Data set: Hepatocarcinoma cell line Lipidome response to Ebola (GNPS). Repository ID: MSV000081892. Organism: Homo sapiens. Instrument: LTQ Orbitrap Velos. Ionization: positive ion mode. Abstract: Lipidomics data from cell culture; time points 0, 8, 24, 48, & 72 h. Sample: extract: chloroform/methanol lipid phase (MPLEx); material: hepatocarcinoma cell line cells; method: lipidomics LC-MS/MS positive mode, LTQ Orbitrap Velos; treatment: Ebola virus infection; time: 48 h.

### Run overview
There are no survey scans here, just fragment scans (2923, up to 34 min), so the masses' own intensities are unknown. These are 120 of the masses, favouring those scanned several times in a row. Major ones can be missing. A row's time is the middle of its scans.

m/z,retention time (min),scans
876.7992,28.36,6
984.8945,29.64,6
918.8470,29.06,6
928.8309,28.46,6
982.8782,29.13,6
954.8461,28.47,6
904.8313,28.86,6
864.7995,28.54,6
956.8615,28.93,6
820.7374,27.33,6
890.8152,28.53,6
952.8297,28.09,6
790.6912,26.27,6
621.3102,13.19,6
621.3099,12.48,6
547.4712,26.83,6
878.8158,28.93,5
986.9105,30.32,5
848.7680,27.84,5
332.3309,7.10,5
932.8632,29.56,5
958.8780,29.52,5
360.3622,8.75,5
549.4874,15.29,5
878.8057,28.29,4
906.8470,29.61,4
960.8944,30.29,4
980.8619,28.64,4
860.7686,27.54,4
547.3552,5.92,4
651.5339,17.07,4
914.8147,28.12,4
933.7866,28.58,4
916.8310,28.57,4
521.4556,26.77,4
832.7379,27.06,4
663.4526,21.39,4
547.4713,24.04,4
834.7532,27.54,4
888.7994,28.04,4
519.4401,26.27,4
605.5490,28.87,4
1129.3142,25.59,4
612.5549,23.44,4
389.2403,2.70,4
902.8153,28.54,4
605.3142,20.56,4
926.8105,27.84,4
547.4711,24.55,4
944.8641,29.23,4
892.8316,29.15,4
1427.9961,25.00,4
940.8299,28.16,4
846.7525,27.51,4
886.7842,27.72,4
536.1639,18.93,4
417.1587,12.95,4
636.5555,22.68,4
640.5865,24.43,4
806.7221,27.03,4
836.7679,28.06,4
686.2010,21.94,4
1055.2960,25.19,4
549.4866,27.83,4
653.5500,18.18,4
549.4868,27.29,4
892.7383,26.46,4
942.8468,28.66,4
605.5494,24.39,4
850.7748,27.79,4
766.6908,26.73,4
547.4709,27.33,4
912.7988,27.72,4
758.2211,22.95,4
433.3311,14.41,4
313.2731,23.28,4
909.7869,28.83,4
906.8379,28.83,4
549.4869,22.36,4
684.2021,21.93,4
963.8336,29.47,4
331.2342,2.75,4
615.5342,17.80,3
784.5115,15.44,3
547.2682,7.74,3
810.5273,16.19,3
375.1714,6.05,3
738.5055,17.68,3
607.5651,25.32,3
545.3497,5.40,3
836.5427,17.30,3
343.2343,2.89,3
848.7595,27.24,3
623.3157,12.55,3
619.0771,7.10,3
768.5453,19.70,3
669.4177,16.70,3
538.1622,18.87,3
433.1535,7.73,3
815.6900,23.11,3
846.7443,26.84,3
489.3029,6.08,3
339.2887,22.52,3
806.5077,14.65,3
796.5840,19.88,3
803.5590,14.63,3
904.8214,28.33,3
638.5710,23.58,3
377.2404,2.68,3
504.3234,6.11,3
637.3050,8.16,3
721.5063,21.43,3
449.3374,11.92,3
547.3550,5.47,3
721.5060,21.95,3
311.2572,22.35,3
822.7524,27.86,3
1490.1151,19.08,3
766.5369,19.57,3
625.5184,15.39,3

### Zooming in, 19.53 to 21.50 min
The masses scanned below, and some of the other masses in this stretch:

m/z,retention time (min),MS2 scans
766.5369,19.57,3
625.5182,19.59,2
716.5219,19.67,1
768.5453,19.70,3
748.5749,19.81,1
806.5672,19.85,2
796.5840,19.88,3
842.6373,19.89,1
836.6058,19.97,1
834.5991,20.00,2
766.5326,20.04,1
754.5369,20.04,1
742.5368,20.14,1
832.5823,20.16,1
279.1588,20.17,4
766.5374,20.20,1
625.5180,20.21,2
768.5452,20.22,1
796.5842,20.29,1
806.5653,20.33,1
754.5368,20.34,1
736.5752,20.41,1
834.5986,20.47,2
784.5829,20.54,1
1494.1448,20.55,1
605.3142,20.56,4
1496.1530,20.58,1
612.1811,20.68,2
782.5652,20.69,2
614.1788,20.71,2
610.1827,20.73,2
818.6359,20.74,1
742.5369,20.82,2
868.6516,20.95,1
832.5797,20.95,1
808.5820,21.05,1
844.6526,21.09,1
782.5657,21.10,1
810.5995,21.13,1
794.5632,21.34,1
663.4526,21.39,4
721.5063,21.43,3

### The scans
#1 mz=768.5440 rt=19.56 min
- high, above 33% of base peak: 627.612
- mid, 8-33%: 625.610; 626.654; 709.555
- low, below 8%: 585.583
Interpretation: Composition C43H77NO8P+; not identified further. What was isolated is the M+2 isotope of that ion.

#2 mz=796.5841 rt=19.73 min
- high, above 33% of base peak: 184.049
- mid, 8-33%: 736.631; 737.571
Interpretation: Tentative composition C45H83NO8P+.

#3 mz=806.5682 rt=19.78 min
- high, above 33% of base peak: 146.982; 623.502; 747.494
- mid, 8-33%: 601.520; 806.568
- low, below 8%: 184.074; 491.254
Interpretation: Likely the lipid PC 36:3 (C44H82NO8P, [M+Na]+). Confidence 0.83.

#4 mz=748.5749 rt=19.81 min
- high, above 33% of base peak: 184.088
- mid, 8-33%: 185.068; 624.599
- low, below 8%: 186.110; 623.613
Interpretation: Tentative formulas, best first: C41H84NO6P2+ 0.29. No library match.

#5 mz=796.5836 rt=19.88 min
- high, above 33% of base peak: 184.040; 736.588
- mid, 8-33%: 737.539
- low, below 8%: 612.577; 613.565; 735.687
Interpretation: Tentative composition C45H83NO8P+.

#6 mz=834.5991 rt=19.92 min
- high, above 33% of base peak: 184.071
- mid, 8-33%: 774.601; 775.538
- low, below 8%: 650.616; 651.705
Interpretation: Composition C48H85NO8P+; not identified further.

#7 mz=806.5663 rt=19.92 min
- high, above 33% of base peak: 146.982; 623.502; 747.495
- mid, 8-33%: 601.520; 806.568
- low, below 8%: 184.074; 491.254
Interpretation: Precursor loses C3H9N to 747.495. Tentative composition C44H82NNaO8P+. Confidence 0.73. Likely class: Glycerophospholipids. A better scan would help confirm this.

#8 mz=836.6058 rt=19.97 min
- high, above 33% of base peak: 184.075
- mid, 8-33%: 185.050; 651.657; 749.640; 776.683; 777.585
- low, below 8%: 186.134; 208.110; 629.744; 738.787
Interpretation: Tentatively the lipid PC 40:6 (C48H84NO8P, [M+H]+). What was isolated is the M+2 isotope of that ion. Confidence 0.66.

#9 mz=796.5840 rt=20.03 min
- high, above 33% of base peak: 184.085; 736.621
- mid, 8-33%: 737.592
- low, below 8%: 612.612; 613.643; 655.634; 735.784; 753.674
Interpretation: Composition C45H83NO8P+; not identified further. A better scan would help confirm this. Confidence 0.91.

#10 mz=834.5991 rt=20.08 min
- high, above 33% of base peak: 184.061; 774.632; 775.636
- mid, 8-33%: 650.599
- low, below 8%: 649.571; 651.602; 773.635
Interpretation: Likely the lipid PC 40:6 (C48H84NO8P, [M+H]+).

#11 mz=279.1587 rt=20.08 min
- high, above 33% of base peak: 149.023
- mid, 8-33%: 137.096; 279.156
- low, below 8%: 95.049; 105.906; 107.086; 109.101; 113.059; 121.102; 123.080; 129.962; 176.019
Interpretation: [M+H]+ of C16H22O4; a weak lead is Dibutyl phthalate, CCCCOC(=O)c1ccccc1C(=O)OCCCC or something close to it. Confidence 0.50. Likely class: Benzene and substituted derivatives.

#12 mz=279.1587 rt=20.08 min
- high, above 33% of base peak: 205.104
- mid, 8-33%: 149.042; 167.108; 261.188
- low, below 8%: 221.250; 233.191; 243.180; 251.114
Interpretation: Composition C16H23O4+; not identified further. A better scan would help confirm this. Some main peaks are unassigned, so the spectrum may be mixed.

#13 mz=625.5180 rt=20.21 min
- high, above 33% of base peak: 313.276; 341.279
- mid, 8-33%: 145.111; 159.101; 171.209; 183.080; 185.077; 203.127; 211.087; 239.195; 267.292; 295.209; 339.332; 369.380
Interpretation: Composition C41H69O4+; not identified further. A better scan would help confirm this.

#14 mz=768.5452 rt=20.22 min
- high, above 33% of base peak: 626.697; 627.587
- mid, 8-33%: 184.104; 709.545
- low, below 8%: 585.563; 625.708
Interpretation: Tentative composition C43H77NO8P+. What was isolated is the M+2 isotope of that ion.

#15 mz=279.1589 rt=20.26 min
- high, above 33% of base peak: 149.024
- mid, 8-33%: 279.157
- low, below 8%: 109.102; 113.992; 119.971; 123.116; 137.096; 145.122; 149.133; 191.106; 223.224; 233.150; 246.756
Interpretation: Fragments: 149.024 C8H5O3+, 137.096 C9H13O+. [M+H]+ of C16H22O4; a weak lead is Dibutyl phthalate, CCCCOC(=O)c1ccccc1C(=O)OCCCC or something close to it. Confidence 0.51. Likely class: Benzene and substituted derivatives.

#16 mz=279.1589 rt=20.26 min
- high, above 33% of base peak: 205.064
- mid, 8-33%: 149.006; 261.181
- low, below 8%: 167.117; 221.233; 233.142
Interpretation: Composition C16H23O4+; not identified further. A better scan would help confirm this. Some main peaks are unassigned, so the spectrum may be mixed.

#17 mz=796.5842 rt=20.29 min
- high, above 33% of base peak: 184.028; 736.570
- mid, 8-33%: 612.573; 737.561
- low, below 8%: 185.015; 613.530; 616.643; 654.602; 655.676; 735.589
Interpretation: Tentative composition C45H83NO8P+. Confidence 0.85. Likely class: Glycerophospholipids. A better scan would help confirm this.

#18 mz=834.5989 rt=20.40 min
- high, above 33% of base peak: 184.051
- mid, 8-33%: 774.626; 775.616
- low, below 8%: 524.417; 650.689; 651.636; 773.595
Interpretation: Tentative composition C48H85NO8P+.

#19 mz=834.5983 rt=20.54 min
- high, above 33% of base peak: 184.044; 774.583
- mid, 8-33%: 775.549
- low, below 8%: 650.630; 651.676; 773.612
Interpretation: Tentative composition C48H85NO8P+. A better scan would help confirm this.

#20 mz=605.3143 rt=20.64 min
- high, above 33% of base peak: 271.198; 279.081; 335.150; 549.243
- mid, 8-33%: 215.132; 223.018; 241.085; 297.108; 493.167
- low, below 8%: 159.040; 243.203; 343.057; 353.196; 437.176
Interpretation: Composition C33H51O6P2+; not identified further. A better scan would help confirm this.

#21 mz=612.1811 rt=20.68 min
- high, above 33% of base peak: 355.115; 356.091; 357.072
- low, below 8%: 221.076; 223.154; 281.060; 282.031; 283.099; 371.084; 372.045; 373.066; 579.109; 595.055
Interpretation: Tentative formulas, best first: C29H30N3O12+ 0.13. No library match.

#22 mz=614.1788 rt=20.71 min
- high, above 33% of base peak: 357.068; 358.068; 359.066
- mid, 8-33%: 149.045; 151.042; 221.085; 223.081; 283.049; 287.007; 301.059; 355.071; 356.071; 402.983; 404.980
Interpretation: Low-mass fragments fit 149.045 C5H9O5+. Tentative formulas, best first: C29H32N3O10S+ 0.11. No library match.

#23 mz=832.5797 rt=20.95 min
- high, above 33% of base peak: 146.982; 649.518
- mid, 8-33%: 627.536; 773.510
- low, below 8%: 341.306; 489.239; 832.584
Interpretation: Precursor loses C3H9N to 773.510. Tentatively the lipid PC 38:4 (C46H84NO8P, [M+Na]+). Confidence 0.50.

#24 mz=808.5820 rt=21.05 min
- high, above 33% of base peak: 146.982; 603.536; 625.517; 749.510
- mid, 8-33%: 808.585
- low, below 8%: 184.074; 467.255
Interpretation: Precursor loses C3H9N to 749.510. Tentative composition C44H84NNaO8P+. Confidence 0.64. Likely class: Glycerophospholipids.

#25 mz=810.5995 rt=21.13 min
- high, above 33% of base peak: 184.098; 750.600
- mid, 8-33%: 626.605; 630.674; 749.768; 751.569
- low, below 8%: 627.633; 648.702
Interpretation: Tentatively the lipid PC 38:4 (C46H84NO8P, [M+H]+). A better scan would help confirm this. Confidence 0.69.

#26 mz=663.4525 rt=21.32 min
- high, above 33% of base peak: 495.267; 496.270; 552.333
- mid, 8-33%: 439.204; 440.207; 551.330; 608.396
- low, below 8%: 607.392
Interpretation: Likely Tris(2,4-di-tert-butylphenyl)phosphate, CC(C)(C)c1ccc(OP(=O)(Oc2ccc(C(C)(C)C)cc2C(C)(C)C)Oc2ccc(C(C)(C)C)cc2C(C)(C)C)c(C(C)(C)C)c1 (C42H63O4P, [M+H]+).

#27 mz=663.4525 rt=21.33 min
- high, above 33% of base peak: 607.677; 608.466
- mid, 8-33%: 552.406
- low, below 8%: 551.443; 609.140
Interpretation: Composition C42H64O4P+; not identified further. A better scan would help confirm this. Some main peaks are unassigned, so the spectrum may be mixed.

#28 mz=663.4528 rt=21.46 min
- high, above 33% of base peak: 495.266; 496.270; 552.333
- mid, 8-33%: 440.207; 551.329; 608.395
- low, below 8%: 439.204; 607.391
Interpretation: Fragment formulas: 551.329 C34H48O4P+, 495.266 C30H40O4P+, 439.204 C26H32O4P+. Likely Tris(2,4-di-tert-butylphenyl)phosphate, CC(C)(C)c1ccc(OP(=O)(Oc2ccc(C(C)(C)C)cc2C(C)(C)C)Oc2ccc(C(C)(C)C)cc2C(C)(C)C)c(C(C)(C)C)c1 (C42H63O4P, [M+H]+).

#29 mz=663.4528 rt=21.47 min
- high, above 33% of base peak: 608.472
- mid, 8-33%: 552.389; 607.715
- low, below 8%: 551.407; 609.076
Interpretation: Composition C42H64O4P+; not identified further. A better scan would help confirm this. Some main peaks are unassigned, so the spectrum may be mixed.

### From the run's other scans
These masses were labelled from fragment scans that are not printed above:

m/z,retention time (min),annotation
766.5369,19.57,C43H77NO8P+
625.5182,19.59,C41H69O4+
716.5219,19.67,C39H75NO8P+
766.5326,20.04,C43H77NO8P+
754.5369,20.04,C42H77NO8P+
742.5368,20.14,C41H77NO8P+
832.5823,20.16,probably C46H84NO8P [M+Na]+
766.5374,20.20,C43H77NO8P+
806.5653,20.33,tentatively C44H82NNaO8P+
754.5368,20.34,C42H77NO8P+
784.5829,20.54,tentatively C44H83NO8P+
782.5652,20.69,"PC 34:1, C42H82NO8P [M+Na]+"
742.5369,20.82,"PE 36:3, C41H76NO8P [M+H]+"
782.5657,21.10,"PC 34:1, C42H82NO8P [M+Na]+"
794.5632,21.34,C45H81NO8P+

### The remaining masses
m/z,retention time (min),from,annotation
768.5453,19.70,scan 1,perhaps an isotope peak of C43H77NO8P+
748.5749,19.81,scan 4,not assigned
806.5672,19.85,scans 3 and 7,"likely PC 36:3, C44H82NO8P [M+Na]+"
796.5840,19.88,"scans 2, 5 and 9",tentatively C45H83NO8P+
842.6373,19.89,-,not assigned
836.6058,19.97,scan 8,perhaps an isotope peak of C48H85NO8P+
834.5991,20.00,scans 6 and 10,"likely PC 40:6, C48H84NO8P [M+H]+"
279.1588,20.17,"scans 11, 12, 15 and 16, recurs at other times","tentatively Dibutyl phthalate or an isomer, C16H22O4 [M+H]+, usually a lab contaminant (perhaps background, or a peak's tail)"
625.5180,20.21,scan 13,probably C41H69O4+
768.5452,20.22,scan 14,perhaps an isotope peak of C43H77NO8P+
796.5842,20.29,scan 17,tentatively C45H83NO8P+
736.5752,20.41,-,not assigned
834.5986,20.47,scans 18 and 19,tentatively C48H85NO8P+
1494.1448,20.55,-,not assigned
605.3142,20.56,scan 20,probably C33H51O6P2+
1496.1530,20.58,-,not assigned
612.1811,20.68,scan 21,not assigned
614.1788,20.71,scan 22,not assigned
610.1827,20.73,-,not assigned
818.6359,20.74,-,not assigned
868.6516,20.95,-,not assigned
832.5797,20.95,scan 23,"tentatively PC 38:4, C46H84NO8P [M+Na]+"
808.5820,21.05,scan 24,tentatively C44H84NNaO8P+
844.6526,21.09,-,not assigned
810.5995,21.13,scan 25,"tentatively PC 38:4, C46H84NO8P [M+H]+"
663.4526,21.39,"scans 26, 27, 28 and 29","likely Tris(2,4-di-tert-butylphenyl)phosphate, C42H63O4P [M+H]+, usually a lab contaminant"
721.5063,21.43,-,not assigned